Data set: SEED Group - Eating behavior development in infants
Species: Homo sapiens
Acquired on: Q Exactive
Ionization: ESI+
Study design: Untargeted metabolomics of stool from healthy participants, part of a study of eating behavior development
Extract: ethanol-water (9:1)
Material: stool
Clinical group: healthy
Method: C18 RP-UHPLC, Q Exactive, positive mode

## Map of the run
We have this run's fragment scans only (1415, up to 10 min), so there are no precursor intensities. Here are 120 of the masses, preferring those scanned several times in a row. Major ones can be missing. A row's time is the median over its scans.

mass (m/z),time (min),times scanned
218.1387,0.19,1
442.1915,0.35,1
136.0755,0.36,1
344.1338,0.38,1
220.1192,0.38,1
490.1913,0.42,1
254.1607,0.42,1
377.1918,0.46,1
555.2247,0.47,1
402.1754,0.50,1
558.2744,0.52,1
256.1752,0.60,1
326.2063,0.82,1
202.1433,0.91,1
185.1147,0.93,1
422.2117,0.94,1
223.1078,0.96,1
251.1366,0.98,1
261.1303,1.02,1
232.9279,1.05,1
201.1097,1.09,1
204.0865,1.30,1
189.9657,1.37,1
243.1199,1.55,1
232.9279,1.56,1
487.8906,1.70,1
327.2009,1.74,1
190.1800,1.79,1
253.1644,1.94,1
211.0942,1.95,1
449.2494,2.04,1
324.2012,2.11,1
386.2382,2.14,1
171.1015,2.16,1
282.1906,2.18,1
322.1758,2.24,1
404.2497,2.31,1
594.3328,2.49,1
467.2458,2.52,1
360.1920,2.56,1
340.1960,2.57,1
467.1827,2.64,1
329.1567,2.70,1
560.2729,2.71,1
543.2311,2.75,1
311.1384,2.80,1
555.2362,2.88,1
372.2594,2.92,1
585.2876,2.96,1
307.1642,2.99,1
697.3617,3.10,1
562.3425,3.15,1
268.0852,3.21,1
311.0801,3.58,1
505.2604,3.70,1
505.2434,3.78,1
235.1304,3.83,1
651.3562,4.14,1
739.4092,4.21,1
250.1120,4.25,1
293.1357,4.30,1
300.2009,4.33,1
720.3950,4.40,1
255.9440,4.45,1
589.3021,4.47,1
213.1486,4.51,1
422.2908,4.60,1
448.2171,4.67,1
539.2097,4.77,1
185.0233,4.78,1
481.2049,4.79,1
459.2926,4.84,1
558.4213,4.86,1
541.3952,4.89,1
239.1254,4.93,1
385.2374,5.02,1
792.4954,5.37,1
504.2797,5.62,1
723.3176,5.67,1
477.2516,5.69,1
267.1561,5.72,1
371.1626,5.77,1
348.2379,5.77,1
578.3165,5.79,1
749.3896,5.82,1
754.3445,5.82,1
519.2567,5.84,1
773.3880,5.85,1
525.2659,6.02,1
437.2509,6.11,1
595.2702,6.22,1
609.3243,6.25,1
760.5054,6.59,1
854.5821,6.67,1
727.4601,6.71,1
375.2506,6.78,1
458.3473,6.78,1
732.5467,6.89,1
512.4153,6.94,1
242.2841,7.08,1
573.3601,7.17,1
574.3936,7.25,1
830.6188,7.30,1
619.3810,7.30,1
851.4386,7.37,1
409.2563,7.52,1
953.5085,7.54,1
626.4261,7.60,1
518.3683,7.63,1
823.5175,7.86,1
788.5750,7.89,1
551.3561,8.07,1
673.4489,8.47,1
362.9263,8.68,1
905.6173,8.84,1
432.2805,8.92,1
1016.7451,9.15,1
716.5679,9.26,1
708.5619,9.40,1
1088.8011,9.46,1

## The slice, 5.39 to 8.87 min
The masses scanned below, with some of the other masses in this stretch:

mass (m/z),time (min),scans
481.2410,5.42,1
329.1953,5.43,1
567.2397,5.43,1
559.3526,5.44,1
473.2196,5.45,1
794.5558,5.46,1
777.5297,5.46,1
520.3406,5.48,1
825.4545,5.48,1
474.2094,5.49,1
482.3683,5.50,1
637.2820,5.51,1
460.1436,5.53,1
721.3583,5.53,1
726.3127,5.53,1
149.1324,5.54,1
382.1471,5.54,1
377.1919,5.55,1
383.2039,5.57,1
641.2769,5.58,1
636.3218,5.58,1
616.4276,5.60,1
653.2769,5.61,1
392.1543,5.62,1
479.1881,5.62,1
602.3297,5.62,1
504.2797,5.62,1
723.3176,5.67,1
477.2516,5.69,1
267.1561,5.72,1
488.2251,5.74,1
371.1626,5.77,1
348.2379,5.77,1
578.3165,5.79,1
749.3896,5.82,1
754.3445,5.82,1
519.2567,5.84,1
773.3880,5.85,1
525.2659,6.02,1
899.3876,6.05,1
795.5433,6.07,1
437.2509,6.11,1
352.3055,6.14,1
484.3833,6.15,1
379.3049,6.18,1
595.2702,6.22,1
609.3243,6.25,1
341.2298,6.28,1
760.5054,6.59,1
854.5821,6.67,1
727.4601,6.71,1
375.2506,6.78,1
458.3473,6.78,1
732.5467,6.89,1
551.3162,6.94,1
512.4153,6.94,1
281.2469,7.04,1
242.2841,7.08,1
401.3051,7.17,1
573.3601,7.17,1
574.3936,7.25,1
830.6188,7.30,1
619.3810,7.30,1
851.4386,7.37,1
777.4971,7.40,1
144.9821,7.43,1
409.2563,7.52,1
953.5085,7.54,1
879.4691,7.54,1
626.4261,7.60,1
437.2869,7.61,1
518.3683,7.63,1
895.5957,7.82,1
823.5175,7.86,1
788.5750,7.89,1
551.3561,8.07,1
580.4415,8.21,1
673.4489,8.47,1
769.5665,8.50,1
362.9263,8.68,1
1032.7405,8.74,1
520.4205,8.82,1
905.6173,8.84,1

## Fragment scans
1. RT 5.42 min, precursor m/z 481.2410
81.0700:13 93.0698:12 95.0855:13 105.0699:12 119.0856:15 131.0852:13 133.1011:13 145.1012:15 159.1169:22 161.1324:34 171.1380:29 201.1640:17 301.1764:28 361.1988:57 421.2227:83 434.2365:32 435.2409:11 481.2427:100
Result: Ion formula probably C23H38NaO9+. Confidence 0.59.
Peak assignments: 81.0700 C6H9+ | 93.0698 C7H9+ | 95.0855 C7H11+ | 105.0699 C8H9+ | 119.0856 C9H11+ | 131.0852 C10H11+ | 145.1012 C11H13+ | 159.1169 C12H15+ | 161.1324 C12H17+ | 171.1380 C10H19O2+ | 201.1640 C15H21+ | 301.1764 C17H26NaO3+ | 361.1988 C19H30NaO5+ | 421.2227 C23H33O7+ | 481.2427 C23H38NaO9+ precursor

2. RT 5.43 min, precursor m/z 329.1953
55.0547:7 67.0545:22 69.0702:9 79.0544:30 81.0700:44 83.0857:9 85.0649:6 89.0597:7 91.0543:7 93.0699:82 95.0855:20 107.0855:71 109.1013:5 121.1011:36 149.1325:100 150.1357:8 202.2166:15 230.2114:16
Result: C17H29O6+; most likely C17H28O6 as [M+H]+. No structure assigned. Confidence 0.85.
Peak assignments: 55.0547 C4H7+ | 67.0545 C5H7+ | 69.0702 C5H9+ | 79.0544 C6H7+ | 81.0700 C6H9+ | 83.0857 C6H11+ | 85.0649 C5H9O+ | 89.0597 C4H9O2+ | 91.0543 C7H7+ | 93.0699 C7H9+ | 95.0855 C7H11+ | 107.0855 C8H11+ | 109.1013 C8H13+ | 121.1011 C9H13+ | 149.1325 C11H17+

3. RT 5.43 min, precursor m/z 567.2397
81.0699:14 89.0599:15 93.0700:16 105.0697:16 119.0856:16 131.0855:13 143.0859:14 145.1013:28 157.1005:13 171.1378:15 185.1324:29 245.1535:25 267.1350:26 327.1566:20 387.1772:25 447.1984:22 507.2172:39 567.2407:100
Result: Ion formula probably C26H40NaO12+. Confidence 0.59.
Peak assignments: 81.0699 C6H9+ | 89.0599 C4H9O2+ | 93.0700 C7H9+ | 105.0697 C8H9+ | 119.0856 C9H11+ | 131.0855 C10H11+ | 143.0859 C11H11+ | 145.1013 C11H13+ | 157.1005 C12H13+ | 171.1378 C10H19O2+ | 185.1324 C14H17+ | 245.1535 C16H21O2+ | 267.1350 C16H20NaO2+ | 327.1566 C18H24NaO4+ | 387.1772 C20H28NaO6+ | 447.1984 C22H32NaO8+ | 567.2407 C26H40NaO12+ precursor

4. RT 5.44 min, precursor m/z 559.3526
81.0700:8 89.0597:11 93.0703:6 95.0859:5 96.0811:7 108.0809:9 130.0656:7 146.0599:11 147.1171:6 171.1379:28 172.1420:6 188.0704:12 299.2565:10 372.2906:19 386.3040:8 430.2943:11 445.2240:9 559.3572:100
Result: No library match. Formula: undetermined. Low-mass fragments fit 171.1379 C10H19O2+, 147.1171 C11H15+, 130.0656 C9H8N+, 108.0809 C7H10N+, 96.0811 C6H10N+, 95.0859 C7H11+, 93.0703 C7H9+, 89.0597 C4H9O2+, 81.0700 C6H9+. Commonly read as 130.0656 (indole methylene), 89.0597 (polyethylene glycol unit), though other structures fit.

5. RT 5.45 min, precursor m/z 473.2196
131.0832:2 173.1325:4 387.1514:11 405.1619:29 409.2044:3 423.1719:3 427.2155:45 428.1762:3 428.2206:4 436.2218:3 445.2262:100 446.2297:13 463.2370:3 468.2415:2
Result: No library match. Candidate ion formulas, none certain: C26H34ClN2O4+ 0.25.

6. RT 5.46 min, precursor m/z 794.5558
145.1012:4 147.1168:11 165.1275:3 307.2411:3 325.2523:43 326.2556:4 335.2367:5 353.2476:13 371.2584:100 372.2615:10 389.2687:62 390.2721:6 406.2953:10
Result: C48H76NO8+; most likely C24H36O4 as [2M+NH4]+. No structure assigned. This ion alone may not settle the call. Confidence 0.89.
Peak assignments: 147.1168 C11H15+ | 325.2523 C23H33O+ | 335.2367 C24H31O+ | 353.2476 C24H33O2+ | 371.2584 C24H35O3+ | 389.2687 C24H37O4+ | 406.2953 C24H40NO4+

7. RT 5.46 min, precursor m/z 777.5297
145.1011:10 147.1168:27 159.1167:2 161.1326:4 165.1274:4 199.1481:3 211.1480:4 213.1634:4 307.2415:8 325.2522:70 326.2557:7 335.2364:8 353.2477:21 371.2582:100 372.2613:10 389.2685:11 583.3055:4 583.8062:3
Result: Elutes with scan 6, and together they fit one molecule, C24H36O4, as [2M+NH4]+ there and [2M+H]+ here. The ion is then C48H73O8+.
Peak assignments: 145.1011 C11H13+ | 147.1168 C11H15+ | 161.1326 C12H17+ | 165.1274 C11H17O+ | 307.2415 C23H31+ | 325.2522 C23H33O+ | 335.2364 C24H31O+ | 353.2477 C24H33O2+ | 371.2582 C24H35O3+ | 389.2685 C24H37O4+

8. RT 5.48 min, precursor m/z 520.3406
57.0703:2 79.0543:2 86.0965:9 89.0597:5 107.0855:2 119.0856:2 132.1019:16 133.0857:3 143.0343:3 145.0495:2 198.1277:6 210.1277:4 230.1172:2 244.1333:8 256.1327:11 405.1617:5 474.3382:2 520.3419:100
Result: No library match. Formula: undetermined. Low-mass fragments fit 145.0495 C6H9O4+, 143.0343 C6H7O4+, 132.1019 C6H14NO2+, 119.0856 C9H11+, 107.0855 C8H11+, 89.0597 C4H9O2+, 86.0965 C5H12N+, 79.0543 C6H7+, 57.0703 C4H9+. Commonly read as 89.0597 (polyethylene glycol unit), 86.0965 (leucine or isoleucine immonium), though other structures fit.

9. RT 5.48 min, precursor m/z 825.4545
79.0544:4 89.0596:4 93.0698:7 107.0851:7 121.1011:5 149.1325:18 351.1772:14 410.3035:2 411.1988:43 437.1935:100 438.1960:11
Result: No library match. Formula: undetermined. Low-mass fragments fit 149.1325 C11H17+, 107.0851 C8H11+, 93.0698 C7H9+.

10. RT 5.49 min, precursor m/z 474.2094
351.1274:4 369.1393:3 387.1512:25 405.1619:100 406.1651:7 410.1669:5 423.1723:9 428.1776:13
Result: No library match. Candidate ion formulas, none certain: C18H37NO11P+ 0.17.

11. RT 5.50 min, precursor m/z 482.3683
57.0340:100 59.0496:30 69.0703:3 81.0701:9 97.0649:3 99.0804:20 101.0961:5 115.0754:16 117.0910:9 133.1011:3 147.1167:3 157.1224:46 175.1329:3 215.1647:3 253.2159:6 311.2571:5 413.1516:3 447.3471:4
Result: C24H52NO8+; most likely C24H48O8 as [M+NH4]+. No structure assigned. Confidence 0.88.
Peak assignments: 57.0340 C3H5O+ | 59.0496 C3H7O+ | 81.0701 C6H9+ | 99.0804 C6H11O+ | 101.0961 C6H13O+ | 115.0754 C6H11O2+ | 117.0910 C6H13O2+ | 157.1224 C9H17O2+ | 253.2159 C16H29O2+
Structure candidates for C24H48O8 [M+NH4]+, most likely first: C=CCOCC(C)OCC(C)OCC(C)OCC(C)OCC(C)OCC(C)OCC(C)O (in silico): 0.10 | 1,5,9,13,17,21,25,29-octaoxacyclodotriacontane, C1COCCCOCCCOCCCOCCCOCCCOCCCOCCCOC1: 0.08 | none of these: 0.82

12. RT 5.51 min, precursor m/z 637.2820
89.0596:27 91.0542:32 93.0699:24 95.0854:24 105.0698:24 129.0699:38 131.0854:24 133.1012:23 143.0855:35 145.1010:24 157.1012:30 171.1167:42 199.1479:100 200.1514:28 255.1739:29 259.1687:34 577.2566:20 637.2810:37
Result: Ion formula probably C30H46NaO13+. Confidence 0.56.
Peak assignments: 89.0596 C4H9O2+ | 91.0542 C7H7+ | 93.0699 C7H9+ | 95.0854 C7H11+ | 105.0698 C8H9+ | 129.0699 C10H9+ | 131.0854 C10H11+ | 143.0855 C11H11+ | 145.1010 C11H13+ | 157.1012 C12H13+ | 171.1167 C13H15+ | 199.1479 C15H19+ | 255.1739 C18H23O+ | 259.1687 C17H23O2+ | 637.2810 C30H46NaO13+ precursor

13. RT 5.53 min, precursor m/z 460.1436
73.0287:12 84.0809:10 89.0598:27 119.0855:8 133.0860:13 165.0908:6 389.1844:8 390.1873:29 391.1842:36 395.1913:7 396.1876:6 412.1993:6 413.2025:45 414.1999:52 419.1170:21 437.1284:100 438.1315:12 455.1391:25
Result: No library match. Formula: undetermined. Low-mass fragments fit 119.0855 C9H11+, 89.0598 C4H9O2+, 84.0809 C5H10N+, 73.0287 C3H5O2+. Commonly read as 89.0598 (polyethylene glycol unit), though other structures fit.

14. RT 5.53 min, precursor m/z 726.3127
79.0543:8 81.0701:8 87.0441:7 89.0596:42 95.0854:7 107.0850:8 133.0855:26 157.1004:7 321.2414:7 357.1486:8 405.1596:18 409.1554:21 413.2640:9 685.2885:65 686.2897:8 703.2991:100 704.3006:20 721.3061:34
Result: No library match. Formula: undetermined. Low-mass fragments fit 107.0850 C8H11+, 95.0854 C7H11+, 89.0596 C4H9O2+, 87.0441 C4H7O2+, 81.0701 C6H9+, 79.0543 C6H7+. Commonly read as 89.0596 (polyethylene glycol unit), though other structures fit.

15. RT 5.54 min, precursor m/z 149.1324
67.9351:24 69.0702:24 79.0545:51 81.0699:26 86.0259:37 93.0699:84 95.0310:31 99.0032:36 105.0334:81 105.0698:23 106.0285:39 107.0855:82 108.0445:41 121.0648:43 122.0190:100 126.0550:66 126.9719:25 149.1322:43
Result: Ion formula C11H17+; adduct and structure open. This scan alone may not settle the call.

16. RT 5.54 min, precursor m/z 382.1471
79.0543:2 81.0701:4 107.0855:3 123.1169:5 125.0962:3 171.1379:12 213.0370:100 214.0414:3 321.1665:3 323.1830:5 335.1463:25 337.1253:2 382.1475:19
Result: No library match. Candidate ion formulas, none certain: C16H25NNaO8+ 0.25. Low-mass fragments fit 171.1379 C10H19O2+.

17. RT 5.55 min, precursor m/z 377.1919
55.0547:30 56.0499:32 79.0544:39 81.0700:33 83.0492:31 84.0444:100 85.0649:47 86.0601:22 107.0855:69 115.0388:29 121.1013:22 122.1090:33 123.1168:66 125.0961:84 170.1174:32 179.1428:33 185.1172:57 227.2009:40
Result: Ion formula probably C19H30NaO6+. This scan alone may not settle the call. Confidence 0.72.
Peak assignments: 55.0547 C4H7+ | 79.0544 C6H7+ | 81.0700 C6H9+ | 83.0492 C5H7O+ | 85.0649 C5H9O+ | 107.0855 C8H11+ | 115.0388 C5H7O3+ | 121.1013 C9H13+ | 123.1168 C9H15+ | 125.0961 C8H13O+ | 179.1428 C12H19O+ | 185.1172 C10H17O3+ | 227.2009 C14H27O2+

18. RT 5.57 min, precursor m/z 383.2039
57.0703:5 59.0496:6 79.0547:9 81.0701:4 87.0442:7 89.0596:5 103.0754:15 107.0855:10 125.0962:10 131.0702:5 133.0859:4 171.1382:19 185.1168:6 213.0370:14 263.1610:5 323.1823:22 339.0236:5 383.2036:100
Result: C18H32NaO7+; most likely C18H32O7 as [M+Na]+. No structure assigned. Confidence 0.73.
Peak assignments: 57.0703 C4H9+ | 59.0496 C3H7O+ | 79.0547 C6H7+ | 81.0701 C6H9+ | 87.0442 C4H7O2+ | 89.0596 C4H9O2+ | 103.0754 C5H11O2+ | 107.0855 C8H11+ | 125.0962 C8H13O+ | 131.0702 C6H11O3+ | 171.1382 C10H19O2+ | 185.1168 C10H17O3+ | 213.0370 C7H10NaO6+ | 263.1610 C14H24NaO3+ | 323.1823 C16H28NaO5+ (loss of C2H4O2) | 383.2036 C18H32NaO7+ precursor

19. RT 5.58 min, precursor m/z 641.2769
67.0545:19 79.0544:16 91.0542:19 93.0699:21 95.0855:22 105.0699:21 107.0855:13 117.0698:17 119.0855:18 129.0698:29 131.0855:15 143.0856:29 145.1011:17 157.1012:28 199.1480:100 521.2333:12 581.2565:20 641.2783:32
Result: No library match. Candidate ion formulas, none certain: C26H45N2O16+ 0.27. Mass differences fit C2H4O2 to 581.2565. Low-mass fragments fit 157.1012 C12H13+, 145.1011 C11H13+, 143.0856 C11H11+, 131.0855 C10H11+, 129.0698 C10H9+, 119.0855 C9H11+, 117.0698 C9H9+, 107.0855 C8H11+, 105.0699 C8H9+, 95.0855 C7H11+, 93.0699 C7H9+, 91.0542 C7H7+, 79.0544 C6H7+, 67.0545 C5H7+. Commonly read as 91.0542 (benzyl or tropylium), though other structures fit.

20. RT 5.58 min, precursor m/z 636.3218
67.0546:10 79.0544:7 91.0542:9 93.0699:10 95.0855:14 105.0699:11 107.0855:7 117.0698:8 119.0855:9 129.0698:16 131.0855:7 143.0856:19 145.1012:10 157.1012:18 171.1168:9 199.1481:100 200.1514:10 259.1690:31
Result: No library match. Candidate ion formulas, none certain: C29H50NO14+ 0.81. The first would be C29H46O14 as [M+NH4]+. Under C29H50NO14+: fragment formulas: 259.1690 C17H23O2+, 199.1481 C15H19+, 171.1168 C13H15+, 157.1012 C12H13+, 145.1012 C11H13+, 143.0856 C11H11+, 131.0855 C10H11+, 129.0698 C10H9+, 119.0855 C9H11+, 117.0698 C9H9+, 107.0855 C8H11+, 105.0699 C8H9+, 95.0855 C7H11+, 93.0699 C7H9+, 91.0542 C7H7+, 79.0544 C6H7+, 67.0546 C5H7+.

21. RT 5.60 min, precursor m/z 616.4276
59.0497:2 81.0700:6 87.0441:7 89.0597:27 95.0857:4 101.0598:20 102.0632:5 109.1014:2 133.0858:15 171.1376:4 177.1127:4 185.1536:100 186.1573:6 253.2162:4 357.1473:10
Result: Tentatively CCCCCCCCC(=O)OCCOCCOCCOCCOCCOCCOCCOCCOCCOCCO (C29H58O12, [M+NH4]+). Confidence 0.62.
Peak assignments: 81.0700 C6H9+ | 87.0441 C4H7O2+ | 89.0597 C4H9O2+ | 95.0857 C7H11+ | 101.0598 C5H9O2+ | 171.1376 C10H19O2+ | 177.1127 C8H17O4+ | 185.1536 C11H21O2+
Structure candidates for C29H58O12 [M+NH4]+, most likely first: CCCCCCCCC(=O)OCCOCCOCCOCCOCCOCCOCCOCCOCCOCCO: 0.62 | none of these: 0.38

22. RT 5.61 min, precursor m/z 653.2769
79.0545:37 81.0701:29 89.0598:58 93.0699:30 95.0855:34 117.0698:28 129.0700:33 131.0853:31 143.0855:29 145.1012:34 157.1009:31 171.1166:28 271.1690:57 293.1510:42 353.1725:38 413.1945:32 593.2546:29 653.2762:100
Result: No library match. Candidate ion formulas, none certain: C30H46NaO14+ 0.12. Mass differences fit C2H4O2 to 593.2546. Low-mass fragments fit 171.1166 C13H15+, 157.1009 C12H13+, 145.1012 C11H13+, 143.0855 C11H11+, 131.0853 C10H11+, 129.0700 C10H9+, 117.0698 C9H9+, 95.0855 C7H11+, 93.0699 C7H9+, 89.0598 C4H9O2+, 81.0701 C6H9+, 79.0545 C6H7+. Commonly read as 89.0598 (polyethylene glycol unit), though other structures fit.

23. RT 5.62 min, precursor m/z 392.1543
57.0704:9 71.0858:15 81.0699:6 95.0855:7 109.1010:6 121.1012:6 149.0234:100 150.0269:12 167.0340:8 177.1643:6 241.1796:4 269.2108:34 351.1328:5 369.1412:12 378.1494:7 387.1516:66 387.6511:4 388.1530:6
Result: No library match. Formula: undetermined. Low-mass fragments fit 121.1012 C9H13+, 109.1010 C8H13+, 95.0855 C7H11+, 81.0699 C6H9+, 71.0858 C5H11+, 57.0704 C4H9+.

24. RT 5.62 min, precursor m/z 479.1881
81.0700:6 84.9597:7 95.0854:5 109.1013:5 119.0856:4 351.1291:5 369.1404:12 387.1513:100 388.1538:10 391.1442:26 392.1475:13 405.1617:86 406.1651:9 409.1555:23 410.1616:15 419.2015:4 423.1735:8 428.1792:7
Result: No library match. Formula: undetermined. Low-mass fragments fit 95.0854 C7H11+, 81.0700 C6H9+.

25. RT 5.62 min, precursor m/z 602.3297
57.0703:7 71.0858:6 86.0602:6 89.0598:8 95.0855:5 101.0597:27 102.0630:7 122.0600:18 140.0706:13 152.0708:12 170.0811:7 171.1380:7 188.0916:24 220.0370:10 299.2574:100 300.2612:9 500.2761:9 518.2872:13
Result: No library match. Candidate ion formulas, none certain: C26H53NO12P+ 0.45; C31H49NNaO9+ 0.12. Low-mass fragments fit 171.1380 C10H19O2+, 170.0811 C8H12NO3+, 152.0708 C8H10NO2+, 140.0706 C7H10NO2+, 122.0600 C7H8NO+, 101.0597 C5H9O2+, 95.0855 C7H11+, 89.0598 C4H9O2+, 86.0602 C4H8NO+, 71.0858 C5H11+, 57.0703 C4H9+.

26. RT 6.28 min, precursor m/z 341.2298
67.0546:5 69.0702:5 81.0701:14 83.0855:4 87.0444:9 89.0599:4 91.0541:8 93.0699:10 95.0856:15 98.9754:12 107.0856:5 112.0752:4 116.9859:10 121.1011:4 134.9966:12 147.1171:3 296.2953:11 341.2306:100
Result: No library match. Formula: undetermined. Low-mass fragments fit 147.1171 C11H15+, 121.1011 C9H13+, 112.0752 C6H10NO+, 107.0856 C8H11+, 95.0856 C7H11+, 93.0699 C7H9+, 91.0541 C7H7+, 89.0599 C4H9O2+, 87.0444 C4H7O2+, 83.0855 C6H11+, 81.0701 C6H9+, 69.0702 C5H9+, 67.0546 C5H7+. Commonly read as 91.0541 (benzyl or tropylium), 89.0599 (polyethylene glycol unit), though other structures fit.

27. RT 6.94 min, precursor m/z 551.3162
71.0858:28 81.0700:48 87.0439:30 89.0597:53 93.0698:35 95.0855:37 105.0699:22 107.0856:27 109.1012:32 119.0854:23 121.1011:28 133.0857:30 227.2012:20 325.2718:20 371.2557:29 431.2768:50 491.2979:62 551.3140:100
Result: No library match. Formula: undetermined. Low-mass fragments fit 121.1011 C9H13+, 119.0854 C9H11+, 109.1012 C8H13+, 107.0856 C8H11+, 105.0699 C8H9+, 95.0855 C7H11+, 93.0698 C7H9+, 89.0597 C4H9O2+, 87.0439 C4H7O2+, 81.0700 C6H9+, 71.0858 C5H11+. Commonly read as 89.0597 (polyethylene glycol unit), though other structures fit.

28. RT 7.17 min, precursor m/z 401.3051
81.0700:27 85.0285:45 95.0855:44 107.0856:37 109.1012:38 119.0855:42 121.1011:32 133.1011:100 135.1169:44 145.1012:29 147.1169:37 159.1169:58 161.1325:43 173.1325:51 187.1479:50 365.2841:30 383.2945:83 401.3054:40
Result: Tentatively CCOC(=O)CCC(C)C1CCC2C3C(O)C(O)C4CC(O)CCC4(C)C3CCC12C (C26H44O5, [M+H-2H2O]+). Confidence 0.53.
Peak assignments: 81.0700 C6H9+ | 85.0285 C4H5O2+ | 95.0855 C7H11+ | 107.0856 C8H11+ | 109.1012 C8H13+ | 119.0855 C9H11+ | 121.1011 C9H13+ | 135.1169 C10H15+ | 145.1012 C11H13+ | 147.1169 C11H15+ | 159.1169 C12H15+ | 161.1325 C12H17+ | 173.1325 C13H17+ | 187.1479 C14H19+ | 365.2841 C26H37O+ (loss of 2 H2O) | 383.2945 C26H39O2+ (loss of H2O) | 401.3054 C26H41O3+ precursor
Structure candidates, most likely first: CCOC(=O)CCC(C)C1CCC2C3C(O)C(O)C4CC(O)CCC4(C)C3CCC12C as [M+H-2H2O]+: 0.53 | CCOC(=O)CCC(C)C1CCC2C3C=CC4=CC(O)CCC4(C)C3CCC12C as [M+H]+: 0.04 | none of these: 0.43

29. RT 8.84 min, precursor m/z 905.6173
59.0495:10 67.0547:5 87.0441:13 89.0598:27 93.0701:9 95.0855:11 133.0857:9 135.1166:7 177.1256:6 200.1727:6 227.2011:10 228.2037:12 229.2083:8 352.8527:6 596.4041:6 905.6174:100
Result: C46H90NaO15+; most likely C46H90O15 as [M+Na]+. No structure assigned. This ion alone may not settle the call. Confidence 0.90.
Peak assignments: 59.0495 C3H7O+ | 67.0547 C5H7+ | 87.0441 C4H7O2+ | 89.0598 C4H9O2+ | 93.0701 C7H9+ | 95.0855 C7H11+ | 135.1166 C10H15+ | 177.1256 C10H18NaO+ | 227.2011 C14H27O2+ | 905.6174 C46H90NaO15+ precursor

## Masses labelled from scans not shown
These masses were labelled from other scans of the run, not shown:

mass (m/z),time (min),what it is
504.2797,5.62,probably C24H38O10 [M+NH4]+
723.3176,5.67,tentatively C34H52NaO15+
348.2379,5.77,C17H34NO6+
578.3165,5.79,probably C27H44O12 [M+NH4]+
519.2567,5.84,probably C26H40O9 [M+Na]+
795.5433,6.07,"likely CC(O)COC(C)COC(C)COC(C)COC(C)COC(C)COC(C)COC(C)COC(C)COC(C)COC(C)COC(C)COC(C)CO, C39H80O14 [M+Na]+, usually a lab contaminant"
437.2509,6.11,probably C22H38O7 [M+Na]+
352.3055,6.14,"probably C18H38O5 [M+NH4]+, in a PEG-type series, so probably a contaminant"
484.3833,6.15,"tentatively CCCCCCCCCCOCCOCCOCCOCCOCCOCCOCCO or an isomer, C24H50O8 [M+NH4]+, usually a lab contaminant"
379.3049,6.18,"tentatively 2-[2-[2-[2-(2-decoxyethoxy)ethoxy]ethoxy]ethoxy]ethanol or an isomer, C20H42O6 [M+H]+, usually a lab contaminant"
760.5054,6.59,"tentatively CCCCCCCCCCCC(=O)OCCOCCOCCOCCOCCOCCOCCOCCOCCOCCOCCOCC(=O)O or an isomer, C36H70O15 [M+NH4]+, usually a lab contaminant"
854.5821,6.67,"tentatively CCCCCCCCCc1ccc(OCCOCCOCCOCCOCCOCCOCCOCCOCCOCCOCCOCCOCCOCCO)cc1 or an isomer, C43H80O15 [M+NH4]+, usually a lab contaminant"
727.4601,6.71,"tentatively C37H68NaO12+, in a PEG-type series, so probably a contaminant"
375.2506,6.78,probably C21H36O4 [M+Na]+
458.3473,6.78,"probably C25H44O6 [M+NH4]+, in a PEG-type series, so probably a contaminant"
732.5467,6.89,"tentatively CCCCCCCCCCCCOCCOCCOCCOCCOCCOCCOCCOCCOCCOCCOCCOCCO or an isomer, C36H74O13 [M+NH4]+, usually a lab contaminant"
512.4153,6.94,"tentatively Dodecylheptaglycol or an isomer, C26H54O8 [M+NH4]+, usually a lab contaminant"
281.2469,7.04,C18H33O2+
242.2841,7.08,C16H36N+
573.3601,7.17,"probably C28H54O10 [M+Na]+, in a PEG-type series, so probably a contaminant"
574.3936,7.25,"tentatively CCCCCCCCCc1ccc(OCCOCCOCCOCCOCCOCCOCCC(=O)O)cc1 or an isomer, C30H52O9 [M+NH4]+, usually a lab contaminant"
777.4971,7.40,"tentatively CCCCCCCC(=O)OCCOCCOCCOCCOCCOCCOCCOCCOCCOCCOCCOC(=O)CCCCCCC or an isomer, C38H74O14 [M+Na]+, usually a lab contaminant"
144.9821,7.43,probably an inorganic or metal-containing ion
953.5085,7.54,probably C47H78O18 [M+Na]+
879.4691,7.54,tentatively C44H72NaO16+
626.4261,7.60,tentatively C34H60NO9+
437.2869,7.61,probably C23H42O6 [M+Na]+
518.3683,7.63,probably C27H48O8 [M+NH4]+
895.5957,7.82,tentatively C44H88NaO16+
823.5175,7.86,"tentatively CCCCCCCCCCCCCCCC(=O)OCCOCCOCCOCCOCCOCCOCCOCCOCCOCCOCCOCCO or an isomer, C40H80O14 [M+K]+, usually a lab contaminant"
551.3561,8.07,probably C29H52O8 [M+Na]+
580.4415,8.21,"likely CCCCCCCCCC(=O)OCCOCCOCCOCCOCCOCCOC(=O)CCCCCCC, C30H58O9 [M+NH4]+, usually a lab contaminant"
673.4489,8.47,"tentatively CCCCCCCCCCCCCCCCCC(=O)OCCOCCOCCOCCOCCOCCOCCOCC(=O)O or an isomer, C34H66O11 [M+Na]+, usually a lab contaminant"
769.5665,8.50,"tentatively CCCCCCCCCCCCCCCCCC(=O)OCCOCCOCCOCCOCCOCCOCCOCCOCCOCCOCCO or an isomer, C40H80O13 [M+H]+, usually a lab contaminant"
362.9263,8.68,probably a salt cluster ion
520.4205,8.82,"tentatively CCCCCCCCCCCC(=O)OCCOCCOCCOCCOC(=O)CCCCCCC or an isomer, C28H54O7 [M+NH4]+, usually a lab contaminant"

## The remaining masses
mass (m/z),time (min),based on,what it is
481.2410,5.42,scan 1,tentatively C23H38NaO9+
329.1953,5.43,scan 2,probably C17H28O6 [M+H]+
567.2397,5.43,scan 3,tentatively C26H40NaO12+
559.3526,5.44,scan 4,no label
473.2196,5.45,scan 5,no label
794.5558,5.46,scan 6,probably C24H36O4 [2M+NH4]+
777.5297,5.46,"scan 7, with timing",probably [2M+H]+ of the molecule that gives 794.5558 (C24H36O4)
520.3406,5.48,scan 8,no label
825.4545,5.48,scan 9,no label
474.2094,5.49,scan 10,no label
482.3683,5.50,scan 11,probably C24H48O8 [M+NH4]+
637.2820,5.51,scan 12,tentatively C30H46NaO13+
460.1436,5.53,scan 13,no label
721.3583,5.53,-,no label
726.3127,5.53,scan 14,no label
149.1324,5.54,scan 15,probably C11H17+
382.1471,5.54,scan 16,no label
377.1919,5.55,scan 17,tentatively C19H30NaO6+
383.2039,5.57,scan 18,probably C18H32O7 [M+Na]+
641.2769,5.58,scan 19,no label
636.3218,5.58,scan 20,no label
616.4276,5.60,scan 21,"tentatively CCCCCCCCC(=O)OCCOCCOCCOCCOCCOCCOCCOCCOCCOCCO, C29H58O12 [M+NH4]+, usually a lab contaminant"
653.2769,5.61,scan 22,no label
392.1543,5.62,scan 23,no label
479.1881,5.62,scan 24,no label
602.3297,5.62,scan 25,no label
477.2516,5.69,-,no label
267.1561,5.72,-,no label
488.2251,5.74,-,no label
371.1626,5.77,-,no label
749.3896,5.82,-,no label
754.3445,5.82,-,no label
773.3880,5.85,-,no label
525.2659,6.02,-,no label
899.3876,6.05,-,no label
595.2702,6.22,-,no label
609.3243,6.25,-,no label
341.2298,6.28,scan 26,no label
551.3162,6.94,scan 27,no label
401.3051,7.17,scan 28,"tentatively CCOC(=O)CCC(C)C1CCC2C3C(O)C(O)C4CC(O)CCC4(C)C3CCC12C, C26H44O5 [M+H-2H2O]+"
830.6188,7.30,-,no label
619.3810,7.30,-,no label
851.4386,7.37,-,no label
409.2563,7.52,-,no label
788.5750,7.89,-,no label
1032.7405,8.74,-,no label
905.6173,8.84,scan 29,probably C46H90O15 [M+Na]+

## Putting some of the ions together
- At 5.46 min, 2 masses probably come from one molecule, C24H36O4: 794.5558 [2M+NH4]+ and 777.5297 [2M+H]+.